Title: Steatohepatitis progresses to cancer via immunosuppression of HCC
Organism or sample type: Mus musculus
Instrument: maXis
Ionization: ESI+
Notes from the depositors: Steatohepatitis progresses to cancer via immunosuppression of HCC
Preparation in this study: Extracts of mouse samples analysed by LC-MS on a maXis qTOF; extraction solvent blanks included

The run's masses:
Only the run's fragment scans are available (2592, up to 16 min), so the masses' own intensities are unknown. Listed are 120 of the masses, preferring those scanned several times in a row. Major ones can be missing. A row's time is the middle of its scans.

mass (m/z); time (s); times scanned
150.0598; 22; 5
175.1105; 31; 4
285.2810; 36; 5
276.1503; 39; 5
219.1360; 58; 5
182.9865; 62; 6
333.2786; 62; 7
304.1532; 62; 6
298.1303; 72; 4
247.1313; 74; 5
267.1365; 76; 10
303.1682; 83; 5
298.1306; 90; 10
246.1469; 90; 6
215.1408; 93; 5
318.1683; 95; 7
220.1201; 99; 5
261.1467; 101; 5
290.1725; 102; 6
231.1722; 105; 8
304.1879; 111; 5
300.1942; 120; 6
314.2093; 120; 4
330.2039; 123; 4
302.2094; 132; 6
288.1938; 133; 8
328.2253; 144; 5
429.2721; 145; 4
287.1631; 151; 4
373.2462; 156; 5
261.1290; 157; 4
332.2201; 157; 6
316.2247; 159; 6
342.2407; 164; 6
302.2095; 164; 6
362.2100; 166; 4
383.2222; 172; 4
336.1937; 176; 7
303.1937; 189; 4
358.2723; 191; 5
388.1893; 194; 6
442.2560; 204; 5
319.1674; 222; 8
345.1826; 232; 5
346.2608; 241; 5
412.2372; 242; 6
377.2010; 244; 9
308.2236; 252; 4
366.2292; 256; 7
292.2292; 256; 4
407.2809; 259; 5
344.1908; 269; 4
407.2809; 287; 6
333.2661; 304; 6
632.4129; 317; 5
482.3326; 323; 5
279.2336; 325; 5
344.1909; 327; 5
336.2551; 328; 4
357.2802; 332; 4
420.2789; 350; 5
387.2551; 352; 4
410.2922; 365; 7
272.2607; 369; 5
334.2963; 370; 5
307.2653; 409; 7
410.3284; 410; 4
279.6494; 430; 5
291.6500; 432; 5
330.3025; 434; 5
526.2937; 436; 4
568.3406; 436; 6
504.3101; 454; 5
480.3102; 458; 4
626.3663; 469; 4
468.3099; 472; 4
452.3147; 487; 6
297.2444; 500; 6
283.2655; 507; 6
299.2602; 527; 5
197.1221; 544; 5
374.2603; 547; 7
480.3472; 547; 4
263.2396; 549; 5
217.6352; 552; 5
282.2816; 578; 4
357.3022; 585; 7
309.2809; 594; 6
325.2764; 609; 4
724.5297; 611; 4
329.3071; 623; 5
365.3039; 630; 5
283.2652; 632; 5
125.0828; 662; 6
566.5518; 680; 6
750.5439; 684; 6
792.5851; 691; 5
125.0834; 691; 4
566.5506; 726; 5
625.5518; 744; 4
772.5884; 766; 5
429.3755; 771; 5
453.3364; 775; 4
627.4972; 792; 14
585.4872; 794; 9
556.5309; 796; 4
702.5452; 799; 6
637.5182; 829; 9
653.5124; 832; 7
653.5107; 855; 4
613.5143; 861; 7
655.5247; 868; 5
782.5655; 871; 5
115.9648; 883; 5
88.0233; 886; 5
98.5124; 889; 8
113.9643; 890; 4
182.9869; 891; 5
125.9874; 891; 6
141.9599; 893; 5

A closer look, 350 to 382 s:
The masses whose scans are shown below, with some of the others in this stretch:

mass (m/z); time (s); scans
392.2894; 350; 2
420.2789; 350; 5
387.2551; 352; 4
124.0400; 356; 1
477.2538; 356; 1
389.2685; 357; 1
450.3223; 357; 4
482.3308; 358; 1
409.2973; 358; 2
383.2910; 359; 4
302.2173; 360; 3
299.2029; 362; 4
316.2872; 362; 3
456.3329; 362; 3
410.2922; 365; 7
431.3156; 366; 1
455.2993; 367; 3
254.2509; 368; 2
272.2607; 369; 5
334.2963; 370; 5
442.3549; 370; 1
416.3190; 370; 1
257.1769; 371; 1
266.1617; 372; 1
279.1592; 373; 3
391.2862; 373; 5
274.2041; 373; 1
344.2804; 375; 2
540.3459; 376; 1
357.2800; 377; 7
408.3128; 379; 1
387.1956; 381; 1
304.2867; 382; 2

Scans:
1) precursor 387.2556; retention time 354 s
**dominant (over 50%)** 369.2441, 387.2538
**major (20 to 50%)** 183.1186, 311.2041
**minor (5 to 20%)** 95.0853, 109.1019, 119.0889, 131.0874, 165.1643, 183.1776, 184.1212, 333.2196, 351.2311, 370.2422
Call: Ion formula probably C24H35O4+. A better scan would help confirm this.
Peak assignments: 95.0853 C7H11+; 109.1019 C8H13+; 131.0874 C10H11+; 165.1643 C12H21+; 183.1186 C14H15+; 311.2041 C21H27O2+; 333.2196 C24H29O+; 351.2311 C24H31O2+; 369.2441 C24H33O3+; 387.2538 C24H35O4+ precursor
Ranked candidates: 25% 12alpha-hydroxy-3-oxochola-4,6-dien-24-oate, CC(CCC(=O)O)C1CCC2C3C=CC4=CC(=O)CCC4(C)C3CC(O)C12C as [M+H]+; 4% 7alpha,12alpha-dihydroxy-3-oxochol-4-en-24-oate, CC(CCC(=O)O)C1CCC2C3C(O)CC4=CC(=O)CCC4(C)C3CC(O)C12C as [M+H-H2O]+; 71% not listed

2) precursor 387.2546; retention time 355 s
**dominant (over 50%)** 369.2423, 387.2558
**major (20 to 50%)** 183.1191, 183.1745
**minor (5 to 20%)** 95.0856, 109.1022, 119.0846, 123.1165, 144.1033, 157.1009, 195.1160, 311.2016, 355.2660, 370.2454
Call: Ion formula C24H35O4+; adduct and structure open. A better scan would help confirm this.
Peak assignments: 95.0856 C7H11+; 109.1022 C8H13+; 119.0846 C9H11+; 123.1165 C9H15+; 157.1009 C12H13+; 183.1191 C14H15+; 183.1745 C12H23O+; 195.1160 C15H15+; 311.2016 C21H27O2+; 369.2423 C24H33O3+; 387.2558 C24H35O4+ precursor

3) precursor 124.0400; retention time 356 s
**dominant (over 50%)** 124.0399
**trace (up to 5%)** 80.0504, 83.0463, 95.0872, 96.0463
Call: [M+H]+ of C6H5NO2; a weak lead is nicotinic acid, O=C(O)c1cccnc1 or something close to it.
Peak assignments: 80.0504 C5H6N+; 96.0463 C5H6NO+; 124.0399 C6H6NO2+ precursor
Ranked candidates for C6H5NO2 [M+H]+: 48% nicotinic acid, O=C(O)c1cccnc1; 7% Isonicotinic acid, O=C(O)c1ccncc1; 45% not listed

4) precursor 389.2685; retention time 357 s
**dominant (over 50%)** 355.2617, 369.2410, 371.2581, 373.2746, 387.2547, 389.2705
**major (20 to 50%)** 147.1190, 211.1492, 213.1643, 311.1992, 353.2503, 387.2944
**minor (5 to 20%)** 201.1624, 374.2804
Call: Ion formula probably C24H37O4+.

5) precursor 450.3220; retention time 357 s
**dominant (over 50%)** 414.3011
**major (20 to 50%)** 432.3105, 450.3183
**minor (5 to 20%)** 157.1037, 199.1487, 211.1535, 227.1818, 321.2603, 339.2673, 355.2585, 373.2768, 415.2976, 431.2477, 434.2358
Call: [M+H]+ of C26H43NO5; best candidate, uncertain: glycodeoxycholic acid, CC(CCC(=O)NCC(=O)O)C1CCC2C3CCC4CC(O)CCC4(C)C3CC(O)C12C.
Peak assignments: 157.1037 C12H13+; 199.1487 C15H19+; 227.1818 C17H23+; 321.2603 C24H33+; 339.2673 C24H35O+; 373.2768 C24H37O3+; 414.3011 C26H40NO3+; 432.3105 C26H42NO4+; 450.3183 C26H44NO5+ precursor
Ranked candidates for C26H43NO5 [M+H]+: 56% glycodeoxycholic acid, CC(CCC(=O)NCC(=O)O)C1CCC2C3CCC4CC(O)CCC4(C)C3CC(O)C12C; 44% not listed

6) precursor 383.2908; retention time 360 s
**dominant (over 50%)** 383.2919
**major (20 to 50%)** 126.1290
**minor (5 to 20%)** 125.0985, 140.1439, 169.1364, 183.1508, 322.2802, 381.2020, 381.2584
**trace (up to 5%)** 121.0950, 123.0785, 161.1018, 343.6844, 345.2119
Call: Ion formula probably C21H39N2O4+. Another ion of the same compound would help confirm this.

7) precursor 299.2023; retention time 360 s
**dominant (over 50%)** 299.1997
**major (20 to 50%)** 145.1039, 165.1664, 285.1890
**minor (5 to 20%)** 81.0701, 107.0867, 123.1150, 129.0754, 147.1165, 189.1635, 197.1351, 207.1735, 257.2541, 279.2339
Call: Ion formula probably C20H27O2+. A better scan would help confirm this.

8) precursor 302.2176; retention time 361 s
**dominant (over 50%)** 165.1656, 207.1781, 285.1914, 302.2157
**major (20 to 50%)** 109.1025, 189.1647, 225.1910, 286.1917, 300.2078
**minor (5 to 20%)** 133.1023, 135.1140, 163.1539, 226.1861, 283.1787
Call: Ion formula probably C16H32NO2S+. A better scan would help confirm this.
Peak assignments: 109.1025 C8H13+; 133.1023 C10H13+; 165.1656 C12H21+; 189.1647 C14H21+; 285.1914 C16H29O2S+; 302.2157 C16H32NO2S+ precursor

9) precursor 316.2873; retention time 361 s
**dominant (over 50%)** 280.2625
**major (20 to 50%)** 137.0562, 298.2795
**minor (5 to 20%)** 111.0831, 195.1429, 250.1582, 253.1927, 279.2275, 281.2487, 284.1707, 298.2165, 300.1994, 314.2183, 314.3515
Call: Ion formula probably C18H38NO3+. Some main peaks are unassigned, so the spectrum may be mixed.

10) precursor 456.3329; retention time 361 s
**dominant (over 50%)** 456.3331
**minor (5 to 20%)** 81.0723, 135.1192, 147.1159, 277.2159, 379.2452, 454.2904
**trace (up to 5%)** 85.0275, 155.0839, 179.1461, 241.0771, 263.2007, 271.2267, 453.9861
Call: Ion formula probably C25H46NO6+. A better scan would help confirm this.

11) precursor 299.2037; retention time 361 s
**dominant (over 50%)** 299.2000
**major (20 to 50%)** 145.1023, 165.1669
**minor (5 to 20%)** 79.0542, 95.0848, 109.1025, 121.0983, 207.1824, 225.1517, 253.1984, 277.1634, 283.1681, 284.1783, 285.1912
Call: Ion formula probably C20H27O2+. A better scan would help confirm this.

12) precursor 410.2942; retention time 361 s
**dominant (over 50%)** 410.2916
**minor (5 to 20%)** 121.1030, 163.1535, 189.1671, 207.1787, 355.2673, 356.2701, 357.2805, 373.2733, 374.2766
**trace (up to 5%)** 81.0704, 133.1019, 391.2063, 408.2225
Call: Ion formula probably C23H40NO5+. A better scan would help confirm this.

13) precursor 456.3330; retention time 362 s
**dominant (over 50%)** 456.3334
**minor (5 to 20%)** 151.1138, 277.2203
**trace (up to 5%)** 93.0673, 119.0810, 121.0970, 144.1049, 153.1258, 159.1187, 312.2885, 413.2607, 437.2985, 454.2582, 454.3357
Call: Ion formula probably C25H46NO6+. A better scan would help confirm this.

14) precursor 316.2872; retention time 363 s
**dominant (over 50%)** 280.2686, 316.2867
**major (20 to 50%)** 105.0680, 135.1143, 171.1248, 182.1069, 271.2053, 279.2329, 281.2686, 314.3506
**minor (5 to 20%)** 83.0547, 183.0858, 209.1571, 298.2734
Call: Ion formula probably C18H38NO3+. A better scan would help confirm this. Some main peaks are unassigned, so the spectrum may be mixed.

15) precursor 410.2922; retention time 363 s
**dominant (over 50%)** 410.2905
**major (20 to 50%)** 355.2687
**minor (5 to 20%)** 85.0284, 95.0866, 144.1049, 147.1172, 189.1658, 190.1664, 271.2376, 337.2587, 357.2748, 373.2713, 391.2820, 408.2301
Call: Ion formula probably C23H40NO5+.

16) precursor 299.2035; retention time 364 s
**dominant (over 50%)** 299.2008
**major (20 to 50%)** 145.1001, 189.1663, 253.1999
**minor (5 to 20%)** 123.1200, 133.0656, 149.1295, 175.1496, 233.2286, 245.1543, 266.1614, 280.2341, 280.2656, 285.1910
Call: Ion formula probably C20H27O2+. A better scan would help confirm this.

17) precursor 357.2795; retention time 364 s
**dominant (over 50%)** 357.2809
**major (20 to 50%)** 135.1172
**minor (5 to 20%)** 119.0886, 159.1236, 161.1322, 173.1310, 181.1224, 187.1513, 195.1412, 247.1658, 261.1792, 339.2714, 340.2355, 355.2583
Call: Ion formula C24H37O2+; adduct and structure open.

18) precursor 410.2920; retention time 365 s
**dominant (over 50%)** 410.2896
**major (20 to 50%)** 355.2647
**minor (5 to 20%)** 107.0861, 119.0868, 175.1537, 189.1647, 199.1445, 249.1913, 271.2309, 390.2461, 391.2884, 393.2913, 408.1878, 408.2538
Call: Ion formula probably C23H40NO5+. A better scan would help confirm this.

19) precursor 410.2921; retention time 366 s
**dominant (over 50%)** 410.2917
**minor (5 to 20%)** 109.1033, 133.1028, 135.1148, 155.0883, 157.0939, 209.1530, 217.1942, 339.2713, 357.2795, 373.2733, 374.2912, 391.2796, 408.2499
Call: Ion formula probably C23H40NO5+. A better scan would help confirm this.

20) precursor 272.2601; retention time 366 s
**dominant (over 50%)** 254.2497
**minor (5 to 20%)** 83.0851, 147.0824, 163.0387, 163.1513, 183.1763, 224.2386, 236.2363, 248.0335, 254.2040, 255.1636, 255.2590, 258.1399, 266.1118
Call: Ion C16H34NO2+, likely [M+H]+ of C16H33NO2; structure open.
Peak assignments: 83.0851 C6H11+; 183.1763 C12H23O+; 224.2386 C15H30N+; 236.2363 C16H30N+; 254.2497 C16H32NO+

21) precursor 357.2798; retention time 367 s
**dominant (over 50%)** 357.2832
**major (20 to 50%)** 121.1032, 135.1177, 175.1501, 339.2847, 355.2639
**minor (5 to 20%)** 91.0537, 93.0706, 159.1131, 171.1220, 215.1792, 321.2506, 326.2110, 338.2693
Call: Ion formula probably C24H37O2+.

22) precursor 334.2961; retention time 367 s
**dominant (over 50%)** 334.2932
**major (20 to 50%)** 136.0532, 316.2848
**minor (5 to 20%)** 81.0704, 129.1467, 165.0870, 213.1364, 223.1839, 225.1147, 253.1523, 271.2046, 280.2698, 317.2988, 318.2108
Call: Ion formula probably C18H40NO4+. A better scan would help confirm this.

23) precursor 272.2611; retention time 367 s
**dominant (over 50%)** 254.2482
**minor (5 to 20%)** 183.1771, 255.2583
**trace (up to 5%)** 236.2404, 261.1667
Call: Ion formula probably C16H34NO2+.
Peak assignments: 183.1771 C12H23O+; 236.2404 C16H30N+; 254.2482 C16H32NO+

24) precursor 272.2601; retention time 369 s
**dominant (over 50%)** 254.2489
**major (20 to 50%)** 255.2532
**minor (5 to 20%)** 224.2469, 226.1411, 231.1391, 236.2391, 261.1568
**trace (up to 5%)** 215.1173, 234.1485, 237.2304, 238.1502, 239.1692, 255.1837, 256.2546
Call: Ion formula probably C16H34NO2+.
Peak assignments: 236.2391 C16H30N+; 254.2489 C16H32NO+

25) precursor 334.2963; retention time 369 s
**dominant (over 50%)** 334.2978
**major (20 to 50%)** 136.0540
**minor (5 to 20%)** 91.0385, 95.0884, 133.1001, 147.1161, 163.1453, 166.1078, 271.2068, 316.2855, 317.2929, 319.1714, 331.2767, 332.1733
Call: Ion formula probably C18H40NO4+. A better scan would help confirm this.

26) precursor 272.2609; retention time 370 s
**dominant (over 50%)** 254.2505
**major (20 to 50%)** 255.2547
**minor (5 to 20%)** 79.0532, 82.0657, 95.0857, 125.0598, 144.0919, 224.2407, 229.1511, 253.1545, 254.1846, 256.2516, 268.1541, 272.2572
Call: Ion formula probably C16H34NO2+.
Peak assignments: 79.0532 C6H7+; 82.0657 C5H8N+; 95.0857 C7H11+; 224.2407 C15H30N+; 254.2505 C16H32NO+; 272.2572 C16H34NO2+ precursor

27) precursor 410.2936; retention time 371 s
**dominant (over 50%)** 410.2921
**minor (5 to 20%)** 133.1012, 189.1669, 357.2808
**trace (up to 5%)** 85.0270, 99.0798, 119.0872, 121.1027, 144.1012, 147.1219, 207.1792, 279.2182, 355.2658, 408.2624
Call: Ion formula probably C23H40NO5+. A better scan would help confirm this.
Peak assignments: 85.0270 C4H5O2+; 99.0798 C6H11O+; 119.0872 C9H11+; 121.1027 C9H13+; 133.1012 C10H13+; 144.1012 C7H14NO2+; 189.1669 C14H21+; 279.2182 C14H31O5+; 410.2921 C23H40NO5+ precursor

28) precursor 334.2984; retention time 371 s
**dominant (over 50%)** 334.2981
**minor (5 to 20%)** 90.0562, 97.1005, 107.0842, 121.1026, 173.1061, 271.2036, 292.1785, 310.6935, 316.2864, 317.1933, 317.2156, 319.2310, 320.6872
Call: Ion formula probably C18H40NO4+. A better scan would help confirm this.

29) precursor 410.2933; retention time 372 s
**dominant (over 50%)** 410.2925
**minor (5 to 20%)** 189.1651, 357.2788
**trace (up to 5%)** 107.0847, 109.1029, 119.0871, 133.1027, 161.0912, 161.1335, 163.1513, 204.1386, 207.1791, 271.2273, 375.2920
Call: Ion formula probably C23H40NO5+. A better scan would help confirm this.

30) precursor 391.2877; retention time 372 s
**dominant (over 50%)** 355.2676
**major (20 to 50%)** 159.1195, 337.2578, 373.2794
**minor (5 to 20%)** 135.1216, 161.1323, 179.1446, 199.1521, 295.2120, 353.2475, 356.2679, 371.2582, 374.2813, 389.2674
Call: Ion formula probably C24H39O4+.
Peak assignments: 159.1195 C12H15+; 161.1323 C12H17+; 179.1446 C12H19O+; 337.2578 C24H33O+; 355.2676 C24H35O2+; 373.2794 C24H37O3+

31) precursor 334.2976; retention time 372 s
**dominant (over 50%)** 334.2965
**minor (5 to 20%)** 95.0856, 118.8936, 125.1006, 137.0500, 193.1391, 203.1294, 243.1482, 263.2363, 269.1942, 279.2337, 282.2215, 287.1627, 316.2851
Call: Ion formula probably C18H40NO4+. A better scan would help confirm this.

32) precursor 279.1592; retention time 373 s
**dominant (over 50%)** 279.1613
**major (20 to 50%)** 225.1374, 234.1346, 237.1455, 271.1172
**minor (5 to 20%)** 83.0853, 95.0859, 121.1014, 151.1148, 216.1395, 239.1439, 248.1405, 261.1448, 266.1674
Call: Ion formula probably C14H24NaO4+. Another ion of the same compound would help confirm this.

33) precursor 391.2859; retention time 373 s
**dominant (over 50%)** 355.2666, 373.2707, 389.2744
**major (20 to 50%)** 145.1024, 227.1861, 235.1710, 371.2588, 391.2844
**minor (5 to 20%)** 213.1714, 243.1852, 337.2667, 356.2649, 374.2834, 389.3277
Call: Ion formula probably C24H39O4+.

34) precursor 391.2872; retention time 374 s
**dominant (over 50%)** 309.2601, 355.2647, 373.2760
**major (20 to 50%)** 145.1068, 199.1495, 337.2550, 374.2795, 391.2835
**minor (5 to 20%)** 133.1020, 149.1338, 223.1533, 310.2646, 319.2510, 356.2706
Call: Likely 12-Ketolithocholic acid, CC(CCC(=O)O)C1CCC2C3CCC4CC(O)CCC4(C)C3CC(=O)C12C or a close isomer (C24H38O4, [M+H]+).
Peak assignments: 133.1020 C10H13+; 149.1338 C11H17+; 199.1495 C15H19+; 309.2601 C23H33+; 337.2550 C24H33O+; 355.2647 C24H35O2+; 373.2760 C24H37O3+; 391.2835 C24H39O4+ precursor
Ranked candidates for C24H38O4 [M+H]+: 48% 12-Ketolithocholic acid, CC(CCC(=O)O)C1CCC2C3CCC4CC(O)CCC4(C)C3CC(=O)C12C; 7% CC(CCC(=O)O)C1CCC2C3CCC4CCCCC4(C)C3C(=O)C(O)C12C; 4% 3beta-Hydroxy-11-oxo-5beta-cholan-24-oic Acid, CC(CCC(=O)O)C1CCC2C3CCC4CC(O)CCC4(C)C3C(=O)CC12C; 4% 3a,7k-chenodeoxy-cholic-acid, CC(CCC(=O)O)C1CCC2C3C(=O)CC4CC(O)CCC4(C)C3CCC12C; 4% 7beta-Hydroxy-12-oxo-5beta-cholan-24-oic Acid, CC(CCC(=O)O)C1CCC2C3C(O)CC4CCCCC4(C)C3CC(=O)C12C; 33% not listed

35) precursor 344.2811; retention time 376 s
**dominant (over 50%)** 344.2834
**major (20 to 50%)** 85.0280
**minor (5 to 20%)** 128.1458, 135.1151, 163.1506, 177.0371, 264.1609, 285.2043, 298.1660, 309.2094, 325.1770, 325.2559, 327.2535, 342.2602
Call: Ion formula C19H38NO4+; adduct and structure open. A better scan would help confirm this.

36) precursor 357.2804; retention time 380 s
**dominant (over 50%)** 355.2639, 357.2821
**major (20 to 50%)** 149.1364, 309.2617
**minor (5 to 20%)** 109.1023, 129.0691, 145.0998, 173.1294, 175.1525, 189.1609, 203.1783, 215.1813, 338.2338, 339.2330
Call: Ion formula C24H37O2+; adduct and structure open. A better scan would help confirm this.

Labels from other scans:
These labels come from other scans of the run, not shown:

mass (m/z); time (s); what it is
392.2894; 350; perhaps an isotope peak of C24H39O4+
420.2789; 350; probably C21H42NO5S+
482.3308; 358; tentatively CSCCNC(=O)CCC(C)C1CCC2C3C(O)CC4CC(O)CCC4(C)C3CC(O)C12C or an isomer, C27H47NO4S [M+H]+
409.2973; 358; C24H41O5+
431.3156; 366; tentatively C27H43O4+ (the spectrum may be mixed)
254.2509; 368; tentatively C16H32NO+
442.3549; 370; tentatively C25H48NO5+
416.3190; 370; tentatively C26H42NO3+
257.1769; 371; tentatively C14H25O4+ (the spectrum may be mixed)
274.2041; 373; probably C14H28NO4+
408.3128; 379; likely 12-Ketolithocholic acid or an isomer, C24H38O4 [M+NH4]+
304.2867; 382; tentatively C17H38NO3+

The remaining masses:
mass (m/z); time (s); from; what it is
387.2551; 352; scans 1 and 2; tentatively C24H35O4+
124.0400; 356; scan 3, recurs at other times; tentatively nicotinic acid or an isomer, C6H5NO2 [M+H]+ (perhaps background, or a peak's tail)
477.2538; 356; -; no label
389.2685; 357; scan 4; tentatively C24H37O4+
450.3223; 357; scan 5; tentatively glycodeoxycholic acid, C26H43NO5 [M+H]+
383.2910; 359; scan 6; tentatively C21H39N2O4+
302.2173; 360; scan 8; tentatively C16H32NO2S+
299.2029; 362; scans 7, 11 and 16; tentatively C20H27O2+
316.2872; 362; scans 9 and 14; tentatively C18H38NO3+ (the spectrum may be mixed)
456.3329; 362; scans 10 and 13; tentatively C25H46NO6+
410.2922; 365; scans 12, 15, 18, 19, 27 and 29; tentatively C23H40NO5+
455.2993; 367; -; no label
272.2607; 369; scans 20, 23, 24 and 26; probably C16H33NO2 [M+H]+
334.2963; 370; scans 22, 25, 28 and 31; tentatively C18H40NO4+
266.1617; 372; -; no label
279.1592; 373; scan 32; tentatively C14H24NaO4+
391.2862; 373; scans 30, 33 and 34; likely 12-Ketolithocholic acid or an isomer, C24H38O4 [M+H]+
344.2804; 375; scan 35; probably C19H38NO4+
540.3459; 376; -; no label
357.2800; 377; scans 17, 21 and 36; probably C24H37O2+
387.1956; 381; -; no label